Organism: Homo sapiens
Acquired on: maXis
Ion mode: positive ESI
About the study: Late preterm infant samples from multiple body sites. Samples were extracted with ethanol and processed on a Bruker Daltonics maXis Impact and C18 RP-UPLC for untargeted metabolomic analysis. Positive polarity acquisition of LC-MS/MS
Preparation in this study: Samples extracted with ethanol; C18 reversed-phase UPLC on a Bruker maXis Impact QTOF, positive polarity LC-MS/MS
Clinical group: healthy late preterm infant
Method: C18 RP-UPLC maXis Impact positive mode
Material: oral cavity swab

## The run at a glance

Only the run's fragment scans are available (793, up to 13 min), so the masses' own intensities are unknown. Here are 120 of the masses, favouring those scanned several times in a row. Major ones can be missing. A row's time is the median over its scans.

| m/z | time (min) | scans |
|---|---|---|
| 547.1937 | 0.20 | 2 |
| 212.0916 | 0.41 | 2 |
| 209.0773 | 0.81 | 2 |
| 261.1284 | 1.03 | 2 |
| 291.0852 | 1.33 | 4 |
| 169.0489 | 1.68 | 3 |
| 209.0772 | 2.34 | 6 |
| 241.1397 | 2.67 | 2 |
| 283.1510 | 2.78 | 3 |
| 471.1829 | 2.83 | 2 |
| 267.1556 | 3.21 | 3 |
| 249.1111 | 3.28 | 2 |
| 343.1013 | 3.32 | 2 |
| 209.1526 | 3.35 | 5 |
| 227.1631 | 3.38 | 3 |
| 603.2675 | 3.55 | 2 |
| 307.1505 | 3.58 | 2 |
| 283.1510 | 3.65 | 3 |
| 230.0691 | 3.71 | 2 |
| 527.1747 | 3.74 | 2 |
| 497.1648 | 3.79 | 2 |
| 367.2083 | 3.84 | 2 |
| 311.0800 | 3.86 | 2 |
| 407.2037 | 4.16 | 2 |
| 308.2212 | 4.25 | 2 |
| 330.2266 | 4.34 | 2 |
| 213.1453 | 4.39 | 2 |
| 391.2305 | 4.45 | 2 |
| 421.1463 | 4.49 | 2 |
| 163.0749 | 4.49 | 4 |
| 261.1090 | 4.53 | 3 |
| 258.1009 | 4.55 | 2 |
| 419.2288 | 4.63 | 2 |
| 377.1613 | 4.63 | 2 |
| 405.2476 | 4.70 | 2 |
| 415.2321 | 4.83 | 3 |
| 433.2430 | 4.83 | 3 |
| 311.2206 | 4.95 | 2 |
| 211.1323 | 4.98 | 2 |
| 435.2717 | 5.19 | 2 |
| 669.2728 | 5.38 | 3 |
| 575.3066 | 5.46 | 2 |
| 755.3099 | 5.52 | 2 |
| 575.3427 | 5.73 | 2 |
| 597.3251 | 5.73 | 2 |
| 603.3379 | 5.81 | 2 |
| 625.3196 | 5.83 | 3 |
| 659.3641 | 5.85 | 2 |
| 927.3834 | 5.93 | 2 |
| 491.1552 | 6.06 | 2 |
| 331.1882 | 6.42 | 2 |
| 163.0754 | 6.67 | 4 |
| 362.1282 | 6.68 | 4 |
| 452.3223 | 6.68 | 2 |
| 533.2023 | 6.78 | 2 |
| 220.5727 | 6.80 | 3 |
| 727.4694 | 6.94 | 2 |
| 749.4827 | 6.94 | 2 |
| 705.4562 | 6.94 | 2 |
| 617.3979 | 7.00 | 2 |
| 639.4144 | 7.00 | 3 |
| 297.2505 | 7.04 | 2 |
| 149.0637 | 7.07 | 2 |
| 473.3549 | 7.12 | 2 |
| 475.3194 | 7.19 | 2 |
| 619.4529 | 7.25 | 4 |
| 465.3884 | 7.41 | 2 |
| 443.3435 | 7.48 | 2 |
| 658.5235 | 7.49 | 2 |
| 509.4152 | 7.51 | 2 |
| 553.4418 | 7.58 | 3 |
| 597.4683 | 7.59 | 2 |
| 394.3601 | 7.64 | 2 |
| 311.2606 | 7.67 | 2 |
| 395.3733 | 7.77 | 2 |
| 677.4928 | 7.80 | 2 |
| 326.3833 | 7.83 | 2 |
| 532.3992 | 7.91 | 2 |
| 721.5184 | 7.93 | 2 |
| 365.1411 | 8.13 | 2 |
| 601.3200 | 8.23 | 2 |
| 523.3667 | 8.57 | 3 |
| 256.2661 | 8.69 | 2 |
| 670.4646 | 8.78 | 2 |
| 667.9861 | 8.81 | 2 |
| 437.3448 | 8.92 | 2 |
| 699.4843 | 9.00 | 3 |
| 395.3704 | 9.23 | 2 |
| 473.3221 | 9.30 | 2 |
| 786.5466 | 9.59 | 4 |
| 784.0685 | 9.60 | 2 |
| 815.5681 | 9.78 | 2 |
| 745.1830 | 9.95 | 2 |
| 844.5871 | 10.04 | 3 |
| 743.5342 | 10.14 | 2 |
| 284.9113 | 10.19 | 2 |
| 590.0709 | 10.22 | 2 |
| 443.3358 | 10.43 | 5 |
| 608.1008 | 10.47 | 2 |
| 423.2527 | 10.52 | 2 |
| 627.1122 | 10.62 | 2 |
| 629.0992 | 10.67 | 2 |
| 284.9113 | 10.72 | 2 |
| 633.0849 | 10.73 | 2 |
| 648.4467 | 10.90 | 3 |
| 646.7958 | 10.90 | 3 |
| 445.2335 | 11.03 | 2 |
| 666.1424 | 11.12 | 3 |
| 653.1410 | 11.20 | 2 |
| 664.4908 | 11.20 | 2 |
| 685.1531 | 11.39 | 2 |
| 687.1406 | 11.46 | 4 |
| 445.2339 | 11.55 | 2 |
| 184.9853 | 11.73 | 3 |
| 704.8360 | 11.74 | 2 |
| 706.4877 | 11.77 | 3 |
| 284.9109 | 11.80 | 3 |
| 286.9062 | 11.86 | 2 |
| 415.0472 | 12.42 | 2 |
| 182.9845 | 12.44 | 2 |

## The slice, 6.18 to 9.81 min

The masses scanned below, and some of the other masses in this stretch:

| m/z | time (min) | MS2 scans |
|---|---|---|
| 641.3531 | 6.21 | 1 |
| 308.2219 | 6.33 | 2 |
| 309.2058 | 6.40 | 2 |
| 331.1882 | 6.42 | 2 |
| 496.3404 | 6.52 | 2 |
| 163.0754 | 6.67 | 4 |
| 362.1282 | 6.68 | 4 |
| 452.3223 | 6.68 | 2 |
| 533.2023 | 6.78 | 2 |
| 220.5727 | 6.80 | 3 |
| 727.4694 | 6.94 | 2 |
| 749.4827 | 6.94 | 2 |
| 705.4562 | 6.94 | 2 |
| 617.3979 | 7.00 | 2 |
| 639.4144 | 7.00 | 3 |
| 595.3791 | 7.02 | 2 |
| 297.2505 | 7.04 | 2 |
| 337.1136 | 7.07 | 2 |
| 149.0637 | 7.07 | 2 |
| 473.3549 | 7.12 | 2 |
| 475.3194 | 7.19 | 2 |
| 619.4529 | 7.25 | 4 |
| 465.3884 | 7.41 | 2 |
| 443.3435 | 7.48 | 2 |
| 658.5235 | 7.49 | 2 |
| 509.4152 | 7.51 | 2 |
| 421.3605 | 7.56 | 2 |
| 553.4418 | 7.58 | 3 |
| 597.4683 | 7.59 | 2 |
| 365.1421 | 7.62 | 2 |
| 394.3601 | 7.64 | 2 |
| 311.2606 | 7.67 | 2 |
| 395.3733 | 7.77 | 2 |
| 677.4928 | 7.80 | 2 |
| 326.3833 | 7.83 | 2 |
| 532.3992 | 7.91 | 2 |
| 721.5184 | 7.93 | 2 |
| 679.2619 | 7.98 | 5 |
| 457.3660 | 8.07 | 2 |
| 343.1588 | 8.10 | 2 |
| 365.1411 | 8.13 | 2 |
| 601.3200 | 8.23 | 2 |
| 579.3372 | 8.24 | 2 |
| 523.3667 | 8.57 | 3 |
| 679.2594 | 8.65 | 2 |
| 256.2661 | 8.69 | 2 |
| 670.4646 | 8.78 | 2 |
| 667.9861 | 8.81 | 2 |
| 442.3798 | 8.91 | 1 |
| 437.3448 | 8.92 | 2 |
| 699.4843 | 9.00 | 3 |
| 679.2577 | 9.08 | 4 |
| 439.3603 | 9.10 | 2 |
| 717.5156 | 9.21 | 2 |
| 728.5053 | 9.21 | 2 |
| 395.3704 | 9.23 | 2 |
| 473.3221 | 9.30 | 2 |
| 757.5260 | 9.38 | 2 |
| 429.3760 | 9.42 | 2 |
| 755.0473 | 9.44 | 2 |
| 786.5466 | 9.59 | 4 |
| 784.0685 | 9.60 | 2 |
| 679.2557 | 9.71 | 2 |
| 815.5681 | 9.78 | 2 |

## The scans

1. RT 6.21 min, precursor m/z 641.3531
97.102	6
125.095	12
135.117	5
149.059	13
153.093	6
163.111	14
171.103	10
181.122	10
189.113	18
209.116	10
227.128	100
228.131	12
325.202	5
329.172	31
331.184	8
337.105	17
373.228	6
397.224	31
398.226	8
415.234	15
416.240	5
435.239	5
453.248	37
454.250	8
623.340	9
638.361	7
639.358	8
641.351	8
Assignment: Small ions: 97.102 C7H13+. Tentative formulas, best first: C31H54NaO12+ 0.42.

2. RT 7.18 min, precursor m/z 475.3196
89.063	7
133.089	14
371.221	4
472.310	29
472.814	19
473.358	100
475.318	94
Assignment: Best ion formula, uncertain: C27H43N2O5+. This spectrum alone may not be enough to confirm it. Some main peaks are unassigned, so the spectrum may be mixed.

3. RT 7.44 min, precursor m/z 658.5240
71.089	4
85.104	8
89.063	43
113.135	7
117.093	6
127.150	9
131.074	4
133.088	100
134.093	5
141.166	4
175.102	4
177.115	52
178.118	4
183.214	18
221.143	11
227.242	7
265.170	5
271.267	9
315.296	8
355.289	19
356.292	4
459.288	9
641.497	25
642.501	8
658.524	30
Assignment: Best ion formula, uncertain: C37H72NO8+. This spectrum alone may not be enough to confirm it.
Annotated peaks: m/z 459.288 C24H43O8+; m/z 641.497 C37H69O8+; m/z 658.524 C37H72NO8+ precursor

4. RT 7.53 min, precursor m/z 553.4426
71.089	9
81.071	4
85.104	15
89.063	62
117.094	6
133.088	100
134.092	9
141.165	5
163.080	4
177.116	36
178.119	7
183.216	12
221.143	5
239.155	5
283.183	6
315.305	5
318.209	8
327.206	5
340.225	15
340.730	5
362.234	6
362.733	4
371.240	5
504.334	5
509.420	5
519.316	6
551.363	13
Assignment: Best ion formula, uncertain: C28H61N2O8+. Another ion of the same compound would help confirm this.
Annotated peaks: m/z 81.071 C6H9+; m/z 141.165 C10H21+; m/z 239.155 C16H19N2+; m/z 371.240 C15H35N2O8+; m/z 509.420 C26H57N2O7+

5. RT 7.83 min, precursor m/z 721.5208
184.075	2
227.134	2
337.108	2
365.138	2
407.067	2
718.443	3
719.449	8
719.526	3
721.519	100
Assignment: Best ion formula, uncertain: C40H74NaO9+. Another ion of the same compound would help confirm this.

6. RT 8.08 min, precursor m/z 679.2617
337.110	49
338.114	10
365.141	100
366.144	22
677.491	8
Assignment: Tentative formulas, best first: C33H43O15+ 0.28.

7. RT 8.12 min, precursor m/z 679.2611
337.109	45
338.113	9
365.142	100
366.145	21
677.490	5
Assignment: Tentative formulas, best first: C33H43O15+ 0.38.

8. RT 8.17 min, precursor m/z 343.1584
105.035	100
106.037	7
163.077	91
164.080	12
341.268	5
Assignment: Best ion formula, uncertain: C20H23O5+. A better scan would help confirm this. Some main peaks are unassigned, so the spectrum may be mixed.

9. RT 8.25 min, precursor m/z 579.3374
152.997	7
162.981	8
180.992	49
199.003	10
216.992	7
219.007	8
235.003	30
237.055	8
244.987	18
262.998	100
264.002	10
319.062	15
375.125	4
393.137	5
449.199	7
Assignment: Best ion formula, uncertain: C28H52O10P+. A better scan would help confirm this.

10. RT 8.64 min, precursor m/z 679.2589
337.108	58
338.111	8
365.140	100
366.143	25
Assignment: Tentative formulas, best first: C33H43O15+ 0.33; C31H44NaO15+ 0.10.

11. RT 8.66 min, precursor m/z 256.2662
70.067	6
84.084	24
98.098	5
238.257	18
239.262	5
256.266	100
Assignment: The ion is C16H34NO+. A better scan would help confirm this.

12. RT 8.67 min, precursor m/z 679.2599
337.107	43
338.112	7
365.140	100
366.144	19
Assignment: Tentative formulas, best first: C33H43O15+ 0.33.

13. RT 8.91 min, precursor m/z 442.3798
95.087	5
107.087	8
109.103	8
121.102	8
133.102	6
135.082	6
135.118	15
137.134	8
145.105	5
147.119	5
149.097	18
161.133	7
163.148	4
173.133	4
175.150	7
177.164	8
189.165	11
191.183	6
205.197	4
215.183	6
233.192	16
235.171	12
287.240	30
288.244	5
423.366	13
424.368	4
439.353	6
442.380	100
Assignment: Small ions: 137.134 C10H17+, 135.118 C10H15+, 121.102 C9H13+, 109.103 C8H13+, 107.087 C8H11+.

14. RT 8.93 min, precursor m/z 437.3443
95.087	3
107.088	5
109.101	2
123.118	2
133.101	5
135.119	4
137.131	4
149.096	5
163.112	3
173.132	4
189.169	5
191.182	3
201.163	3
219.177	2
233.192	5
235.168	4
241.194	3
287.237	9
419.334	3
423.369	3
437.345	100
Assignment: The ion is C30H45O2+. A better scan would help confirm this.
Annotated peaks: m/z 95.087 C7H11+; m/z 109.101 C8H13+; m/z 133.101 C10H13+; m/z 137.131 C10H17+; m/z 149.096 C10H13O+; m/z 163.112 C11H15O+; m/z 173.132 C13H17+; m/z 201.163 C15H21+; m/z 233.192 C16H25O+; m/z 235.168 C15H23O2+; m/z 241.194 C18H25+; m/z 287.237 C20H31O+; m/z 419.334 C30H43O+

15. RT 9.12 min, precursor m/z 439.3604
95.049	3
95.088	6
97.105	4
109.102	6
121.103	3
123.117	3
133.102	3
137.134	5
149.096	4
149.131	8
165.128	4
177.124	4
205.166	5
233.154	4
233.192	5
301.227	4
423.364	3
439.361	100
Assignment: Best ion formula, uncertain: C30H47O2+.
Annotated peaks: m/z 95.049 C6H7O+; m/z 109.102 C8H13+; m/z 123.117 C9H15+; m/z 133.102 C10H13+; m/z 137.134 C10H17+; m/z 149.096 C10H13O+; m/z 149.131 C11H17+; m/z 165.128 C11H17O+; m/z 233.154 C15H21O2+; m/z 233.192 C16H25O+; m/z 439.361 C30H47O2+ precursor

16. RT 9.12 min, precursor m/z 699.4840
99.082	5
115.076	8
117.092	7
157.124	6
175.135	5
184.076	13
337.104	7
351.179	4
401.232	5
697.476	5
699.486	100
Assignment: A weak lead: PC 30:4, C38H68NO8P, [M+H]+. The selected precursor is its M+1 isotope peak.

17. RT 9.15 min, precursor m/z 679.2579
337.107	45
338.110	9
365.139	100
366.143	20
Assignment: Tentative formulas, best first: C33H43O15+ 0.30; C31H44NaO15+ 0.11.

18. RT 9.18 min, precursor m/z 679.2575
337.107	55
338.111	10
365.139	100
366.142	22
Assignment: Tentative formulas, best first: C33H43O15+ 0.29.

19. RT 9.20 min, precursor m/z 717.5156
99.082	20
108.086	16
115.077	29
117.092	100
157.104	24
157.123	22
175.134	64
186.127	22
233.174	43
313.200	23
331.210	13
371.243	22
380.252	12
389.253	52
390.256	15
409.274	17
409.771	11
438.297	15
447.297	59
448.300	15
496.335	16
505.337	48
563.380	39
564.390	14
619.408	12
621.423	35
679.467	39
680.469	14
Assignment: Small ions: 115.077 C6H11O2+, 99.082 C6H11O+.

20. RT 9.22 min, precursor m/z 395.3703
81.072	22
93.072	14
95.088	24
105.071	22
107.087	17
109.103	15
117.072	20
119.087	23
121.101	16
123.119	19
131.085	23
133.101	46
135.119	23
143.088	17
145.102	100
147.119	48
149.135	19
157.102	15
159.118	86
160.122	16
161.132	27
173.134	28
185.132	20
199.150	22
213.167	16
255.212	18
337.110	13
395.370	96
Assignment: C29H47+; most likely C29H50O2 as [M+H-2H2O]+. No structure assigned.
Annotated peaks: m/z 105.071 C8H9+; m/z 107.087 C8H11+; m/z 119.087 C9H11+; m/z 121.101 C9H13+; m/z 131.085 C10H11+; m/z 133.101 C10H13+; m/z 145.102 C11H13+; m/z 157.102 C12H13+; m/z 159.118 C12H15+; m/z 161.132 C12H17+; m/z 173.134 C13H17+; m/z 185.132 C14H17+; m/z 255.212 C19H27+; m/z 395.370 C29H47+ precursor

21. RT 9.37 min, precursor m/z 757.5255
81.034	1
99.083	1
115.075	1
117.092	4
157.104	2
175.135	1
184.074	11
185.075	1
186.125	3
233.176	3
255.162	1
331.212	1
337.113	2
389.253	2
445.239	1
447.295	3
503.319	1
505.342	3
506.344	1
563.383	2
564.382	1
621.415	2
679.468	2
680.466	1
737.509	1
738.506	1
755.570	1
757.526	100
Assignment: Best ion formula, uncertain: C42H75N2NaO6P+. Another ion of the same compound would help confirm this.
Annotated peaks: m/z 81.034 C5H5O+; m/z 115.075 C6H11O2+; m/z 117.092 C6H13O2+; m/z 445.239 C19H39N2NaO6P+; m/z 757.526 C42H75N2NaO6P+ precursor

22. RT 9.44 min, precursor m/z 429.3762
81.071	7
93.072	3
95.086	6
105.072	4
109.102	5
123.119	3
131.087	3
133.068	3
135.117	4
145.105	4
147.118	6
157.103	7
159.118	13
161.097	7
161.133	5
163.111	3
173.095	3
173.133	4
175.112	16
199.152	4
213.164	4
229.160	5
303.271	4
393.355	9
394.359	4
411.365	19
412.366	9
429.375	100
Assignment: [M+H]+ of C29H48O2; a weak lead is CCC(CCC(C)C1CCC2C3C(=O)C=C4CC(O)CCC4(C)C3CCC12C)C(C)C or something close to it.
Annotated peaks: m/z 81.071 C6H9+; m/z 95.086 C7H11+; m/z 109.102 C8H13+; m/z 135.117 C10H15+; m/z 159.118 C12H15+; m/z 161.097 C11H13O+; m/z 161.133 C12H17+; m/z 163.111 C11H15O+; m/z 173.095 C12H13O+; m/z 173.133 C13H17+; m/z 175.112 C12H15O+; m/z 213.164 C16H21+; m/z 229.160 C16H21O+; m/z 303.271 C21H35O+; m/z 411.365 C29H47O+; m/z 429.375 C29H49O2+ precursor
Chance of each structure for C29H48O2 [M+H]+: CCC(CCC(C)C1CCC2C3C(=O)C=C4CC(O)CCC4(C)C3CCC12C)C(C)C, p=0.24; 6alpha-hydroxystigmast-4-en-3-one, CCC(CCC(C)C1CCC2C3CC(O)C4=CC(=O)CCC4(C)C3CCC12C)C(C)C, p=0.10; CCC(CCC(C)C1CCC2C3C(C=O)=C4CC(O)CCC4(C)C3CCC12C)C(C)C, p=0.05; other, p=0.61

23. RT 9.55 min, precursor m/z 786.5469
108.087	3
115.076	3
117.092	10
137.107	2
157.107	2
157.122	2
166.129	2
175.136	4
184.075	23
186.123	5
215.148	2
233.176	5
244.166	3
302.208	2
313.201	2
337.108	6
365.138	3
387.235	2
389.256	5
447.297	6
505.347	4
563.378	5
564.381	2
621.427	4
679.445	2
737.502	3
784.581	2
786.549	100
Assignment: Small ions: 117.092 C6H13O2+.

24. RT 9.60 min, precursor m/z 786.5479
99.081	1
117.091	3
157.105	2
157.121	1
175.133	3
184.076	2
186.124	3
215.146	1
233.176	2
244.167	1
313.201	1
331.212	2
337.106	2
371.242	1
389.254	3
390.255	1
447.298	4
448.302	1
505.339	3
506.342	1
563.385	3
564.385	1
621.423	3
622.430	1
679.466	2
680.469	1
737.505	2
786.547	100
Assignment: Likely the lipid PC O-36:6 (C44H78NO7P, [M+Na]+). Another ion of the same compound would help confirm this.
Annotated peaks: m/z 99.081 C6H11O+; m/z 117.091 C6H13O2+; m/z 157.121 C9H17O2+; m/z 175.133 C9H19O3+; m/z 184.076 C12H10NO+; m/z 186.124 C11H17NNa+; m/z 233.176 C12H25O4+; m/z 622.430 C37H62NNaO3P+; m/z 786.547 C44H78NNaO7P+ precursor

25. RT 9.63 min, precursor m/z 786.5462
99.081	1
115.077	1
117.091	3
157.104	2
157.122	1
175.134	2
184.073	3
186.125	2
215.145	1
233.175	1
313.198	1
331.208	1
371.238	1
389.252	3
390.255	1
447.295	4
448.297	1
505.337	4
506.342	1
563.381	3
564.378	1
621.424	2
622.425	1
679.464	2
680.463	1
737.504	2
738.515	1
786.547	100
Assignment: Likely the lipid PC O-36:6 (C44H78NO7P, [M+Na]+). Another ion of the same compound would help confirm this.
Annotated peaks: m/z 99.081 C6H11O+; m/z 117.091 C6H13O2+; m/z 157.122 C9H17O2+; m/z 186.125 C11H17NNa+; m/z 233.175 C12H25O4+; m/z 447.295 C25H45NaO3P+; m/z 738.515 C43H74NNaO5P+; m/z 786.547 C44H78NNaO7P+ precursor

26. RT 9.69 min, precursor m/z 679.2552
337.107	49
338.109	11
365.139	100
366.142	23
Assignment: Tentative formulas, best first: C40H39O10+ 0.17.

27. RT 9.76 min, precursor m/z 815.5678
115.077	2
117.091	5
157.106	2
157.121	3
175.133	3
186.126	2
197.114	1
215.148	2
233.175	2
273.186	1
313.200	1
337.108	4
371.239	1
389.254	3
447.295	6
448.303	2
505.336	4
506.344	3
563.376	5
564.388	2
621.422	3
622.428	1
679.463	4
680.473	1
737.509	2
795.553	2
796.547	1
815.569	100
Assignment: Losses from the precursor: HF to 795.553. Small ions: 115.077 C6H11O2+.

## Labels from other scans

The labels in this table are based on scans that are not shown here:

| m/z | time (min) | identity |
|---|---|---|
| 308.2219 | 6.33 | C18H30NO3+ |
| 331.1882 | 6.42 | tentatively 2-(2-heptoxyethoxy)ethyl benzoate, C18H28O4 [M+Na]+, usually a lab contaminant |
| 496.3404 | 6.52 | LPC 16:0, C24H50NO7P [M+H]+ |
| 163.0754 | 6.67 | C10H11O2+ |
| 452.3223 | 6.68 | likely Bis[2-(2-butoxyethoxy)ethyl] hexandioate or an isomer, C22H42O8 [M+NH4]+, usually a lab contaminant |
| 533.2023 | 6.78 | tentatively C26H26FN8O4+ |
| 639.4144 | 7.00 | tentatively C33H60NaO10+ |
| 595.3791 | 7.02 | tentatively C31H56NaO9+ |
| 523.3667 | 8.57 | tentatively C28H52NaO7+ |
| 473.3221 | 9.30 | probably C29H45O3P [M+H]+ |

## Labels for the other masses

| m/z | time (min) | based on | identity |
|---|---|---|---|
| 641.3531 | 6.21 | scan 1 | no label |
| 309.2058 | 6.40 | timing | probably [M+H]+ of the molecule that gives 331.1882 (tentatively 2-(2-heptoxyethoxy)ethyl benzoate), usually a lab contaminant |
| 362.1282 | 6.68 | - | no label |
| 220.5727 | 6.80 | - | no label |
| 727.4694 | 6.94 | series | probably an ethoxylated polymer, in a series with steps of C2H4O |
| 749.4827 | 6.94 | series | probably an ethoxylated polymer, in a series with steps of C2H4O |
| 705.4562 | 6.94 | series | probably an ethoxylated polymer, in a series with steps of C2H4O |
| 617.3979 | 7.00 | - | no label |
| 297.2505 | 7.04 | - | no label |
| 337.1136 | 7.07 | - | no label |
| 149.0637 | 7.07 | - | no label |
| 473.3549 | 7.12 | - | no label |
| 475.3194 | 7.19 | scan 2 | tentatively C27H43N2O5+ (the spectrum may be mixed) |
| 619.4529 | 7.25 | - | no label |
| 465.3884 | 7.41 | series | probably an ethoxylated polymer, in a series with steps of C2H4O |
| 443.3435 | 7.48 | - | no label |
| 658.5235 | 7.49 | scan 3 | tentatively C37H72NO8+ |
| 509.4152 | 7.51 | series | probably an ethoxylated polymer, in a series with steps of C2H4O |
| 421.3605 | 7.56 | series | probably an ethoxylated polymer, in a series with steps of C2H4O |
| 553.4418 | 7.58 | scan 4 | tentatively C28H61N2O8+ |
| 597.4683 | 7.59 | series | probably an ethoxylated polymer, in a series with steps of C2H4O |
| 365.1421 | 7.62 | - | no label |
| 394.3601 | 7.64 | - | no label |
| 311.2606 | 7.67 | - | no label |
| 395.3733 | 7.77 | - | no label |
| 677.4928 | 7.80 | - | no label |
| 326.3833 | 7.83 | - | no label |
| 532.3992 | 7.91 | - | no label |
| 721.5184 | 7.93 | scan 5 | tentatively C40H74NaO9+ |
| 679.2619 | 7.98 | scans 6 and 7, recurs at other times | no label (perhaps background, or a peak's tail) |
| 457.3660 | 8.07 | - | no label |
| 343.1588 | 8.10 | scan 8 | tentatively C20H23O5+ (the spectrum may be mixed) |
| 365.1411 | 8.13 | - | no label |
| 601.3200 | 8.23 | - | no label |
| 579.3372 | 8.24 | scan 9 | tentatively C28H52O10P+ |
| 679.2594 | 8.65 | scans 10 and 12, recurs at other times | no label (perhaps background, or a peak's tail) |
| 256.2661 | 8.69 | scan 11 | probably C16H34NO+ |
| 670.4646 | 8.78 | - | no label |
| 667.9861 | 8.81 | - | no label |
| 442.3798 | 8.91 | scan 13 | no label |
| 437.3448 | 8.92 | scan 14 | probably C30H45O2+ |
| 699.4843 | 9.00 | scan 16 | perhaps an isotope peak of C38H69NO8P+ |
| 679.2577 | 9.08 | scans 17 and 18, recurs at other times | no label (perhaps background, or a peak's tail) |
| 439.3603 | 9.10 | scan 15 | tentatively C30H47O2+ |
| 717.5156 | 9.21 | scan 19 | no label |
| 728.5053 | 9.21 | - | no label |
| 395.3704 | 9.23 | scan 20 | probably C29H50O2 [M+H-2H2O]+ |
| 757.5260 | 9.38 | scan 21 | tentatively C42H75N2NaO6P+ |
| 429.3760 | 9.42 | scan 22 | tentatively CCC(CCC(C)C1CCC2C3C(=O)C=C4CC(O)CCC4(C)C3CCC12C)C(C)C or an isomer, C29H48O2 [M+H]+ |
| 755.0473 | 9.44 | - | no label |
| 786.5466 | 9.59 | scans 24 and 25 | likely PC O-36:6, C44H78NO7P [M+Na]+ |
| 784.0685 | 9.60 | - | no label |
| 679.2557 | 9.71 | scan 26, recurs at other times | no label (perhaps background, or a peak's tail) |
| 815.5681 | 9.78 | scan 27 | no label |

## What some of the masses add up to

- At 6.42 min, 2 masses probably come from one molecule, tentatively 2-(2-heptoxyethoxy)ethyl benzoate (C18H28O4), usually a lab contaminant: 331.1882 [M+Na]+ and 309.2058 [M+H]+.